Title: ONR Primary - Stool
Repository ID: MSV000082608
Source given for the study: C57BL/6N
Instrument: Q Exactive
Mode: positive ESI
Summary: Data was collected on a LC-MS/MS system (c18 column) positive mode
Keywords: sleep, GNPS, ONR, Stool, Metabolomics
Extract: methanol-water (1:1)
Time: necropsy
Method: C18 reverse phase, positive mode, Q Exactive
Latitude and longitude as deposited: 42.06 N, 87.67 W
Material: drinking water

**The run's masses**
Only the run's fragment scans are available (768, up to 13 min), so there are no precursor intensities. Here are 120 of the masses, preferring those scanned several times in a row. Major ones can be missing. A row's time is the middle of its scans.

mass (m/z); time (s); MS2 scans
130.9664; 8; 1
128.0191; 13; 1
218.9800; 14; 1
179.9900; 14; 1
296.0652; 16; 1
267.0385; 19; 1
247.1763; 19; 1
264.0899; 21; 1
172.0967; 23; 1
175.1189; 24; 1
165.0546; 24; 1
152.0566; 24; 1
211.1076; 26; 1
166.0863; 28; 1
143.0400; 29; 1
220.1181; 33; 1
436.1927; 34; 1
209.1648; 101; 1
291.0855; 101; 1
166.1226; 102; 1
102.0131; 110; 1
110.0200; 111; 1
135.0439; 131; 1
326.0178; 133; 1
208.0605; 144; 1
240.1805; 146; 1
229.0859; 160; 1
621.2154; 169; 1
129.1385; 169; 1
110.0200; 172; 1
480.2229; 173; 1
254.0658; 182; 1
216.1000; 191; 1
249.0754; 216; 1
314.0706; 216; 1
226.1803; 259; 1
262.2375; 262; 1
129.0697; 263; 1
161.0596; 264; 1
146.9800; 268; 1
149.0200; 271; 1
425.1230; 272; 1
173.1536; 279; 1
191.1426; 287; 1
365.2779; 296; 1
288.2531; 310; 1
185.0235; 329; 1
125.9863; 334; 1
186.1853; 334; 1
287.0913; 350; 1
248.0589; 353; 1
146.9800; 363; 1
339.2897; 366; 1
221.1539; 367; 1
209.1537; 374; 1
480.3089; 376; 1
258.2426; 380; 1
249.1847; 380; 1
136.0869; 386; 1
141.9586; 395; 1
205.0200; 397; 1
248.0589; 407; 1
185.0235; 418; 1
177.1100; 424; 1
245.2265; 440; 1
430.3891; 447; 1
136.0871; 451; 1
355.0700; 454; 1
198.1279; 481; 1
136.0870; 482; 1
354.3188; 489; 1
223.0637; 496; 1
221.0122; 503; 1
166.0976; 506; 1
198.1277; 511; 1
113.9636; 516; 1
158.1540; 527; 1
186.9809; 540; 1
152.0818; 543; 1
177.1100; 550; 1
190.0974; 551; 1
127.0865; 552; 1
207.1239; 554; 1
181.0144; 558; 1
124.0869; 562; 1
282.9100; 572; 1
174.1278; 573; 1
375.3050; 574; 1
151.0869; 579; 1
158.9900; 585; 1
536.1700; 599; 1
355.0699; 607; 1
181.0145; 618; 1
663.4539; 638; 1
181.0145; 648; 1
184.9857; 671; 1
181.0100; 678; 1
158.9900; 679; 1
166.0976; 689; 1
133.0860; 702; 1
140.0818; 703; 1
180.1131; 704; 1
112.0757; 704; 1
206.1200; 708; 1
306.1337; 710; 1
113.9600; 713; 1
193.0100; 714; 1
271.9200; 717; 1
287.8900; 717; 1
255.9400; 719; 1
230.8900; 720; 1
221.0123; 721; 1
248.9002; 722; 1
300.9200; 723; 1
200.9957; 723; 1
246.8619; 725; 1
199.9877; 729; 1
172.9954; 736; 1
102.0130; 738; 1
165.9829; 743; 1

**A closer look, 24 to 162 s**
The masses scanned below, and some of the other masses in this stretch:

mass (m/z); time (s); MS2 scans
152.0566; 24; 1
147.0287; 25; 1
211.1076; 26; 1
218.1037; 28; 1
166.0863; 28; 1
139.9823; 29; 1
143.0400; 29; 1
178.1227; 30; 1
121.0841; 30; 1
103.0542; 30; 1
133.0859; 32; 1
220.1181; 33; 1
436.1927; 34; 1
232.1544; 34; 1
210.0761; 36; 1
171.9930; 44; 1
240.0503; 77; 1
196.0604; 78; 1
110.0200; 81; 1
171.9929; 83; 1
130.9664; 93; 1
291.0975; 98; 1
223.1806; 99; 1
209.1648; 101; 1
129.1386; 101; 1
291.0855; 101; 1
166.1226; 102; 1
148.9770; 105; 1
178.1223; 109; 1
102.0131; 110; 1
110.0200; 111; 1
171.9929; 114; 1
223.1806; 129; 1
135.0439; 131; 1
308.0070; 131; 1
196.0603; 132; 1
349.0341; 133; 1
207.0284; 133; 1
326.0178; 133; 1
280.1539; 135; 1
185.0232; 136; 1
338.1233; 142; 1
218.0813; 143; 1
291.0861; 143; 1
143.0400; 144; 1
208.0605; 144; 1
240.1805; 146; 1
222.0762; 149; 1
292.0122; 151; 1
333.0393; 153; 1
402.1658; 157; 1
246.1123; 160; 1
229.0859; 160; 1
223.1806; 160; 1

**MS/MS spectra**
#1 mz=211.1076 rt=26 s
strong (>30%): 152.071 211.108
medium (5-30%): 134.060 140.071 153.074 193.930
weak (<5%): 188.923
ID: Tentatively CC(=O)NCc1c(CO)cnc(C)c1O (C10H14N2O3, [M+H]+). Likely class: Pyridines and derivatives.
Candidates for C10H14N2O3 [M+H]+, with the chance of each: CC(=O)NCc1c(CO)cnc(C)c1O (63%); CC(=O)NCc1c(C)cc(C)n(O)c1=O (4%); CC(=O)OCc1cnc(C)c(O)c1CN (4%); other (29%)
Annotated peaks: 134.060 C8H8NO+ (C2H7NO2 lost); 140.071 C7H10NO2+ (C3H5NO lost); 152.071 C8H10NO2+ (C2H5NO lost); 211.108 C10H15N2O3+ precursor

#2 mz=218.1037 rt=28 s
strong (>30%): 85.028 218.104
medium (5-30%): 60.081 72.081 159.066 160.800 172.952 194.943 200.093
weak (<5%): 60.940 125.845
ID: Losses from the precursor: H2O to 200.093. Small ions: 85.028 C4H5O2+, 72.081 C4H10N+, 60.081 C3H10N+.

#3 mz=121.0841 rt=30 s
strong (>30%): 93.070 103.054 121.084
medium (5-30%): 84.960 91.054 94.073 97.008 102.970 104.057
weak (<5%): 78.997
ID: Composition C8H10N+; not identified further. The selected precursor is its M+1 isotope peak.

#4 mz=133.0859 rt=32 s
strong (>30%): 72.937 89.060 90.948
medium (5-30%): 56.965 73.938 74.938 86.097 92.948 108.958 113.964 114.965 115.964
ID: Small ions: 89.060 C4H9O2+.

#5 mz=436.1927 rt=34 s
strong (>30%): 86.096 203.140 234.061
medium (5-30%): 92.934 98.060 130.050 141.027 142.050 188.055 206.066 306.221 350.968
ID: Small ions: 142.050 C6H8NO3+, 130.050 C5H8NO3+, 98.060 C5H8NO+, 86.096 C5H12N+.

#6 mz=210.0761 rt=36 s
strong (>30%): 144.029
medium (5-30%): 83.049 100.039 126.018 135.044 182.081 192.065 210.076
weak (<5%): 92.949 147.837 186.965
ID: Composition C10H12NO4+; not identified further.
Annotated peaks: 83.049 C5H7O+ (C5H5NO3 lost); 100.039 C4H6NO2+ (C6H6O2 lost); 126.018 C5H4NO3+ (C5H8O lost); 135.044 C8H7O2+ (C2H5NO2 lost); 144.029 C5H6NO4+ (C5H6 lost); 182.081 C9H12NO3+ (CO lost); 192.065 C10H10NO3+ (H2O lost); 210.076 C10H12NO4+ precursor

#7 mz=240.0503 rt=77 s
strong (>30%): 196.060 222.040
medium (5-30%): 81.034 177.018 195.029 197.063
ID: Composition C10H10NO6+; not identified further.
Annotated peaks: 81.034 C5H5O+ (C5H5NO5 lost); 177.018 C9H5O4+ (CH5NO2 lost); 195.029 C9H7O5+ (CH3NO lost); 196.060 C9H10NO4+ (CO2 lost); 222.040 C10H8NO5+ (H2O lost)

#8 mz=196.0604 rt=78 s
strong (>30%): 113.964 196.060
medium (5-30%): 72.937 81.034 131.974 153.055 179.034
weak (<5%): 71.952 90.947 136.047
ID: Ion formula probably C9H10NO4+.

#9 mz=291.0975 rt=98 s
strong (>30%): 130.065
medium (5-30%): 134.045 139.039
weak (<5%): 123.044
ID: Likely Indole-3-acetyl-L-aspartic acid, O=C(O)CC(NC(=O)Cc1c[nH]c2ccccc12)C(=O)O (C14H14N2O5, [M+H]+).
Candidates for C14H14N2O5 [M+H]+, with the chance of each: Indole-3-acetyl-L-aspartic acid, O=C(O)CC(NC(=O)Cc1c[nH]c2ccccc12)C(=O)O (79%); 3-amino-4-[2-(1H-indol-2-yl)acetyl]oxy-4-oxobutanoic acid, NC(CC(=O)O)C(=O)OC(=O)Cc1cc2ccccc2[nH]1 (3%); other (18%)
Annotated peaks: 123.044 C7H7O2+ (C7H8N2O3 lost); 130.065 C9H8N+ indolylmethyl (quinolinium); 134.045 C4H8NO4+ (piece *NC(CC(=O)O)C(=O)O); 139.039 C7H7O3+ (C7H8N2O2 lost)

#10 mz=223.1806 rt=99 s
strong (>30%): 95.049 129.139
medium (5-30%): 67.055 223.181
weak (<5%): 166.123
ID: Likely formula C13H22N2O ([M+H]+, ion C13H23N2O+).
Candidates for C13H22N2O [M+H]+, with the chance of each: Nigragillin, CC=CC=CC(=O)N1CC(C)N(C)CC1C (28%); 1-(2,4,6-trimethylpiperazin-1-yl)hexa-2,4-dien-1-one, CC=CC=CC(=O)N1C(C)CN(C)CC1C (10%); other (62%)
Annotated peaks: 67.055 C5H7+ (C8H16N2O lost); 95.049 C6H7O+ (C7H16N2 lost); 129.139 C7H17N2+ (C6H6O lost); 166.123 C10H16NO+ (C3H7N lost); 223.181 C13H23N2O+ precursor

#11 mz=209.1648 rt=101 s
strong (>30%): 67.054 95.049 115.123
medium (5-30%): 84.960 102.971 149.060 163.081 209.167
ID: Likely formula C12H20N2O ([M+H]+, ion C12H21N2O+).
Candidates for C12H20N2O [M+H]+, with the chance of each: 1-(2,6-dimethylpiperazin-1-yl)hexa-2,4-dien-1-one, CC=CC=CC(=O)N1C(C)CNCC1C (14%); 1-[(2R,5S)-2,5-dimethylpiperazin-1-yl]hexa-2,4-dien-1-one, CC=CC=CC(=O)N1CC(C)NCC1C (11%); 1-(3,5-dimethylpiperazin-1-yl)hexa-2,4-dien-1-one, CC=CC=CC(=O)N1CC(C)NC(C)C1 (4%); other (71%)
Annotated peaks: 67.054 C5H7+ (C7H14N2O lost); 95.049 C6H7O+ (C6H14N2 lost); 115.123 C6H15N2+ (C6H6O lost); 209.167 C12H21N2O+ precursor

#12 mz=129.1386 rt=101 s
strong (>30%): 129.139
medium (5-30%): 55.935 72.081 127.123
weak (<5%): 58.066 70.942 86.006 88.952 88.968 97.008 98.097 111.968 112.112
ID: Likely formula C7H16N2 ([M+H]+, ion C7H17N2+).
Annotated peaks: 58.066 C3H8N+ (C4H9N lost); 72.081 C4H10N+ (C3H7N lost); 98.097 C6H12N+ (CH5N lost); 112.112 C7H14N+ (NH3 lost); 129.139 C7H17N2+ precursor

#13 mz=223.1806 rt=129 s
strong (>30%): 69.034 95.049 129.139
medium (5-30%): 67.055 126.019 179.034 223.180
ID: Likely formula C13H22N2O ([M+H]+, ion C13H23N2O+).
Candidates for C13H22N2O [M+H]+, with the chance of each: Nigragillin, CC=CC=CC(=O)N1CC(C)N(C)CC1C (28%); 1-(2,4,6-trimethylpiperazin-1-yl)hexa-2,4-dien-1-one, CC=CC=CC(=O)N1C(C)CN(C)CC1C (10%); other (62%)
Annotated peaks: 67.055 C5H7+ (C8H16N2O lost); 69.034 C4H5O+ (C9H18N2 lost); 95.049 C6H7O+ (C7H16N2 lost); 129.139 C7H17N2+ (C6H6O lost); 223.180 C13H23N2O+ precursor

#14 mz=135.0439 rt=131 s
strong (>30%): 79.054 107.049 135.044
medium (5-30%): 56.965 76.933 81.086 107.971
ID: Composition C8H7O2+; not identified further. May be an in-source fragment.
Annotated peaks: 79.054 C6H7+ (C2O2 lost); 107.049 C7H7O+ (CO lost); 135.044 C8H7O2+ precursor

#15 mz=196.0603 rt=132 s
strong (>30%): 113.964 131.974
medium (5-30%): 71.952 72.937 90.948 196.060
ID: Composition C9H10NO4+; not identified further. A better scan would help confirm this. Some main peaks are unassigned, so the spectrum may be mixed.

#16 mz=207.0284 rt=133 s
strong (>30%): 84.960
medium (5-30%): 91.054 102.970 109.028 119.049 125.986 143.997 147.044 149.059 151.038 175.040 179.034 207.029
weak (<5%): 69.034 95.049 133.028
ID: Likely calcium adduct ion: CaC4H11N2O5+.

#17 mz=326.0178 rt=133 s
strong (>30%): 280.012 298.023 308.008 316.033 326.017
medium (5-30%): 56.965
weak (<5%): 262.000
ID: Losses from the precursor: H2O to 308.008, CO to 298.023, CH2O2 to 280.012.

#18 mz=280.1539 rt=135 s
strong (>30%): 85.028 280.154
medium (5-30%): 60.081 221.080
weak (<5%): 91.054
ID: Level 2: Phenylacetyl-carnitine | C15H22NO4 | [M]+ | O(C(=O)Cc1ccccc1)C(CC(=O)O)C[N+](C)(C)C.
Annotated peaks: 60.081 C3H10N+ protonated trimethylamine; 85.028 C4H5O2+ acylcarnitine marker; 91.054 C7H7+ benzyl/tropylium; 221.080 C12H13O4+ (piece *CC(CC(=O)O)OC(=O)Cc1ccccc1); 280.154 C15H22NO4+ precursor

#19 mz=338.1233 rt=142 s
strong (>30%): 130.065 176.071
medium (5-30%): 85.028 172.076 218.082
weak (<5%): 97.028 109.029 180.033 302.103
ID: Composition C16H20NO7+; not identified further.
Annotated peaks: 85.028 C4H5O2+; 97.028 C5H5O2+; 109.029 C6H5O2+; 130.065 C9H8N+; 172.076 C11H10NO+ (C5H10O6 lost); 176.071 C10H10NO2+ (C6H10O5 lost); 218.082 C12H12NO3+ (C4H8O4 lost); 302.103 C16H16NO5+ (2 H2O lost)

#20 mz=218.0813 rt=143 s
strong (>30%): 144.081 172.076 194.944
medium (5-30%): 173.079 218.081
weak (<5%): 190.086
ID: Likely formula C12H11NO3 ([M+H]+, ion C12H12NO3+).
Annotated peaks: 144.081 C10H10N+ (C2H2O3 lost); 172.076 C11H10NO+ (CH2O2 lost); 190.086 C11H12NO2+ (CO lost); 218.081 C12H12NO3+ precursor

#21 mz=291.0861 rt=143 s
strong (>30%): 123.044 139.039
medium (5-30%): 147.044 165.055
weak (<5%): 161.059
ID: [M+H]+ of epicatechin (C15H14O6); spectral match. Oc1cc(O)c2c(c1)OC(c1ccc(O)c(O)c1)C(O)C2.
Annotated peaks: 123.044 C7H7O2+ (C8H8O4 lost); 139.039 C7H7O3+ (C8H8O3 lost); 147.044 C9H7O2+ (C6H8O4 lost); 161.059 C10H9O2+ (C5H6O4 lost); 165.055 C9H9O3+ (C6H6O3 lost)

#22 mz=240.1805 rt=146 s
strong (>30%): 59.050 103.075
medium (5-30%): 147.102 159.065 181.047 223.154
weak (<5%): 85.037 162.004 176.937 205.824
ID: C10H22O5, seen as [M+NH4]+; assigned to Tetraglyme, COCCOCCOCCOCCOC. Likely class: Organooxygen compounds.
Candidates for C10H22O5 [M+NH4]+, with the chance of each: Tetraglyme, COCCOCCOCCOCCOC (96%); other (4%)
Annotated peaks: 59.050 C3H7O+; 103.075 C5H11O2+ (piece *CCOCCOC); 147.102 C7H15O3+ (piece *CCOCCOCCOC); 223.154 C10H23O5+ (NH3 lost)

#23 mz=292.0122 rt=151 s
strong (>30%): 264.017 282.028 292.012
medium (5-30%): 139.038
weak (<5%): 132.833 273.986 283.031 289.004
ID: Likely metal adduct ion.

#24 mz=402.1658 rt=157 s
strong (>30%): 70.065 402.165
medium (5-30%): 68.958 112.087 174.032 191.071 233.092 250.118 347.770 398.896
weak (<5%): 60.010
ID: Ion formula probably C20H24N3O6+.
Annotated peaks: 70.065 C4H8N+; 112.087 C5H10N3+; 191.071 C11H11O3+; 233.092 C12H13N2O3+ (C8H11NO3 lost); 250.118 C12H16N3O3+ (C8H8O3 lost); 402.165 C20H24N3O6+ precursor

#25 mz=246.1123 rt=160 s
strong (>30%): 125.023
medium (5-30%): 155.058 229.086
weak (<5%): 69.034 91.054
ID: Composition C14H16NO3+; not identified further.
Annotated peaks: 69.034 C4H5O+ (C10H11NO2 lost); 91.054 C7H7+ (C7H9NO3 lost); 125.023 C6H5O3+ (C8H11N lost); 155.058 C7H9NO3+•; 229.086 C14H13O3+ (NH3 lost)

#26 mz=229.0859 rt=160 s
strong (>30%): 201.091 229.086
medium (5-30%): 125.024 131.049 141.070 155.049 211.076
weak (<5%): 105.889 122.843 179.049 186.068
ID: [M+H]+ of C14H12O3. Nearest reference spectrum Desmethoxyyangonin, COc1cc(C=Cc2ccccc2)oc(=O)c1; the fit is partial, so an isomer is as likely. Class: Kavalactones.
Annotated peaks: 131.049 C9H7O+ (C5H6O2 lost); 141.070 C11H9+ (C3H4O3 lost); 155.049 C11H7O+ (C3H6O2 lost); 179.049 C13H7O+; 186.068 C12H10O2+•; 201.091 C13H13O2+ (CO lost); 211.076 C14H11O2+ (H2O lost); 229.086 C14H13O3+ precursor

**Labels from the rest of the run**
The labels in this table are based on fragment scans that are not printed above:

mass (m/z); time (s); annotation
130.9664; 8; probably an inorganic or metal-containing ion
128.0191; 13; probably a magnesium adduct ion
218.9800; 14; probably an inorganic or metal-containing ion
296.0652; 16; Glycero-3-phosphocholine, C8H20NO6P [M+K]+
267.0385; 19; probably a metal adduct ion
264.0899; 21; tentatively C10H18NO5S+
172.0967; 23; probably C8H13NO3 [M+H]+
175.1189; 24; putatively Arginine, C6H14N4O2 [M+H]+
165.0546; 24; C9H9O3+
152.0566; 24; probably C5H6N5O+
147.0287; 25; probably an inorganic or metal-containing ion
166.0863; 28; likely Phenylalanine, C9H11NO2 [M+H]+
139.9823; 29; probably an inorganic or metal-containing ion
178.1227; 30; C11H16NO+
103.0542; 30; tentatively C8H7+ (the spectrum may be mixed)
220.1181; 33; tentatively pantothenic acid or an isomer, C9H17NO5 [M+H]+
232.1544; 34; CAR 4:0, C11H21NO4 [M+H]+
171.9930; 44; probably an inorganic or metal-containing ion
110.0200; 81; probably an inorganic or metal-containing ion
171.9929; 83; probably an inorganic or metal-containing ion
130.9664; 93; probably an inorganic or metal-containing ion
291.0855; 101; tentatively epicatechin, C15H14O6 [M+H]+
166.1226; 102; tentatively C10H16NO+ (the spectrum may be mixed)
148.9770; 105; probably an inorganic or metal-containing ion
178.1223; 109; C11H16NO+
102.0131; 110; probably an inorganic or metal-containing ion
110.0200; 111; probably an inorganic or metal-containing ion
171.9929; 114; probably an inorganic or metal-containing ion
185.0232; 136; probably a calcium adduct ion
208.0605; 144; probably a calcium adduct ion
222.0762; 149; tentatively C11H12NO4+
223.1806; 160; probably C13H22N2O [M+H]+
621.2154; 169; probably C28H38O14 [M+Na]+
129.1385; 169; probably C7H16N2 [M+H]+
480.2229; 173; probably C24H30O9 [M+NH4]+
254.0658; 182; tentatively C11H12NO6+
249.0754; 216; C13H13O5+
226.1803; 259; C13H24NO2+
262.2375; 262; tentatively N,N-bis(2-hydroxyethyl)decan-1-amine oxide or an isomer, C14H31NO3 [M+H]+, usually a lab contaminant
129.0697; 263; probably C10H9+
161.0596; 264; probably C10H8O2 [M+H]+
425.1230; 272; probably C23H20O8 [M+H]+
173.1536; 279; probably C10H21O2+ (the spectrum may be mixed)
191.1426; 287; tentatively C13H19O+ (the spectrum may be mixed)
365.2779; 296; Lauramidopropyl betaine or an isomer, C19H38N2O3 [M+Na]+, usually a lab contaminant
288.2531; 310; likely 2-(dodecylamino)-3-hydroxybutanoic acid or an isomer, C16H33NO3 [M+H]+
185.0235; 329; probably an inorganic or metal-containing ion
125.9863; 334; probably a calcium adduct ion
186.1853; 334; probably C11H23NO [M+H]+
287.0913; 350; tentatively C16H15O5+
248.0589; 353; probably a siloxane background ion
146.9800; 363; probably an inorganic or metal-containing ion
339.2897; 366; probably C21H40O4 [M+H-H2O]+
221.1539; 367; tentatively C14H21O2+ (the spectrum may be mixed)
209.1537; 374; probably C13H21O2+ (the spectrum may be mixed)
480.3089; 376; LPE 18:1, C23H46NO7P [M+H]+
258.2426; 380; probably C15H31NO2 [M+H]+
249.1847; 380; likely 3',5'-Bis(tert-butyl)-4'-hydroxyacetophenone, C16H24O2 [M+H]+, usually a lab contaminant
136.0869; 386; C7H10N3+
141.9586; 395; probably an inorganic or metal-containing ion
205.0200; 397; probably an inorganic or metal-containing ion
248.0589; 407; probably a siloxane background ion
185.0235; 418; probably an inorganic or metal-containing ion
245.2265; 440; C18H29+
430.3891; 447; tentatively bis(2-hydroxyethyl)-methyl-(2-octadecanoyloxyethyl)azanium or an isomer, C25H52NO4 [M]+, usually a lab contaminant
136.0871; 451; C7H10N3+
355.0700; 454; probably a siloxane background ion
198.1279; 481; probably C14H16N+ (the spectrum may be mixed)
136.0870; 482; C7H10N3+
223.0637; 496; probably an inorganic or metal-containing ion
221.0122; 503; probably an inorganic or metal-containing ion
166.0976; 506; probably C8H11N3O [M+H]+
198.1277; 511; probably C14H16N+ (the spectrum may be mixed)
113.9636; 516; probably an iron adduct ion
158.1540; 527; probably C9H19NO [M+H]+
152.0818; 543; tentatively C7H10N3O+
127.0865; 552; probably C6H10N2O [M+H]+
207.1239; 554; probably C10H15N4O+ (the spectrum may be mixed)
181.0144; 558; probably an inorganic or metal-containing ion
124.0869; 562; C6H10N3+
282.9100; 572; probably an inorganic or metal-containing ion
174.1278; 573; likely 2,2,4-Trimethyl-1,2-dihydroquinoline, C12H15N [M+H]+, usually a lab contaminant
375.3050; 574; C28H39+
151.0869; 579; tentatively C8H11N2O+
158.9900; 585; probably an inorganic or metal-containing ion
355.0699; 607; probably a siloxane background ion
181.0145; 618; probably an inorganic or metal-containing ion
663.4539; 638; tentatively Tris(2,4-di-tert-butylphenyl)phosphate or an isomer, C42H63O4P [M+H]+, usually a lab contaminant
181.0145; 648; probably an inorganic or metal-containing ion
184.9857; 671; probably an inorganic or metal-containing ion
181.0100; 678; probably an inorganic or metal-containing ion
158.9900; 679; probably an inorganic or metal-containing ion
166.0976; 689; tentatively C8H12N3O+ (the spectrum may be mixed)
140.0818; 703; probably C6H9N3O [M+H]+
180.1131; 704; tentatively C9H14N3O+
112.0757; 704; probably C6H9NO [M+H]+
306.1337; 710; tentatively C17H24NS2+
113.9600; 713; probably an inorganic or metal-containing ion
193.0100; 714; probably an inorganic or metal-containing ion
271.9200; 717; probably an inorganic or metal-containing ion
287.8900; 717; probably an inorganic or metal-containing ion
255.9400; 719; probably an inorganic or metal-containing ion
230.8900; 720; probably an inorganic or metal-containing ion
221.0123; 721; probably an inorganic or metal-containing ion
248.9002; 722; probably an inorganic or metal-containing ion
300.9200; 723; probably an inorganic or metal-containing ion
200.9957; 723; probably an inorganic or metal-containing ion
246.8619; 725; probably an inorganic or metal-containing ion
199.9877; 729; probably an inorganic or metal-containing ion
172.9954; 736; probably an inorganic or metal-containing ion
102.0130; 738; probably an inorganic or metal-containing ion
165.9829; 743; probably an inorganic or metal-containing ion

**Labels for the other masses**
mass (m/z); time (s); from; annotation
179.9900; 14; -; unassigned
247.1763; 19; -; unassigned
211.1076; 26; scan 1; tentatively CC(=O)NCc1c(CO)cnc(C)c1O, C10H14N2O3 [M+H]+
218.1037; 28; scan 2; unassigned
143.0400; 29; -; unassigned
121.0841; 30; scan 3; perhaps an isotope peak of C8H10N+
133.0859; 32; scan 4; unassigned
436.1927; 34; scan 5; unassigned
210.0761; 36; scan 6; C10H12NO4+
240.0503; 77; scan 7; C10H10NO6+
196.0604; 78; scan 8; tentatively C9H10NO4+
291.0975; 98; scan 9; likely Indole-3-acetyl-L-aspartic acid, C14H14N2O5 [M+H]+
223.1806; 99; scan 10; probably C13H22N2O [M+H]+
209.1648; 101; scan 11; probably C12H20N2O [M+H]+
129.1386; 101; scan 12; probably C7H16N2 [M+H]+
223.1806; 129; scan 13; probably C13H22N2O [M+H]+
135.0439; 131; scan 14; C8H7O2+
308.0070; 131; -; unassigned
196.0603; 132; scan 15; probably C9H10NO4+ (the spectrum may be mixed)
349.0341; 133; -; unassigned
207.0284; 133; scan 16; probably a calcium adduct ion
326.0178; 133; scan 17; unassigned
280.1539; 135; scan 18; putatively Phenylacetyl-carnitine, C15H22NO4 [M]+
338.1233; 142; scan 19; C16H20NO7+
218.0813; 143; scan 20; probably C12H11NO3 [M+H]+
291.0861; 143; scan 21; putatively epicatechin, C15H14O6 [M+H]+
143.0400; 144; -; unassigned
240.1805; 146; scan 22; Tetraglyme, C10H22O5 [M+NH4]+, usually a lab contaminant
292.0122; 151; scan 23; probably a metal adduct ion
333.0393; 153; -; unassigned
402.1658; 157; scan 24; tentatively C20H24N3O6+
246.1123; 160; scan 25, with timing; probably [M+NH4]+ of the molecule that gives 229.0859 (tentatively Desmethoxyyangonin or an isomer)
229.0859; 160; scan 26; tentatively Desmethoxyyangonin or an isomer, C14H12O3 [M+H]+
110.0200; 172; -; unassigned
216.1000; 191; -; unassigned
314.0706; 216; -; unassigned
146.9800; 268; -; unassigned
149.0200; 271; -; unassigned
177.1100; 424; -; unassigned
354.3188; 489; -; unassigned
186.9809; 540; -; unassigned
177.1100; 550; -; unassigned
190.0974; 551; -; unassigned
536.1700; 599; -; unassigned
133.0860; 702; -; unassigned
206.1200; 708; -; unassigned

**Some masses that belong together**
- At 160 s, 2 masses probably come from one molecule, tentatively Desmethoxyyangonin or an isomer (C14H12O3): 229.0859 [M+H]+ and 246.1123 [M+NH4]+.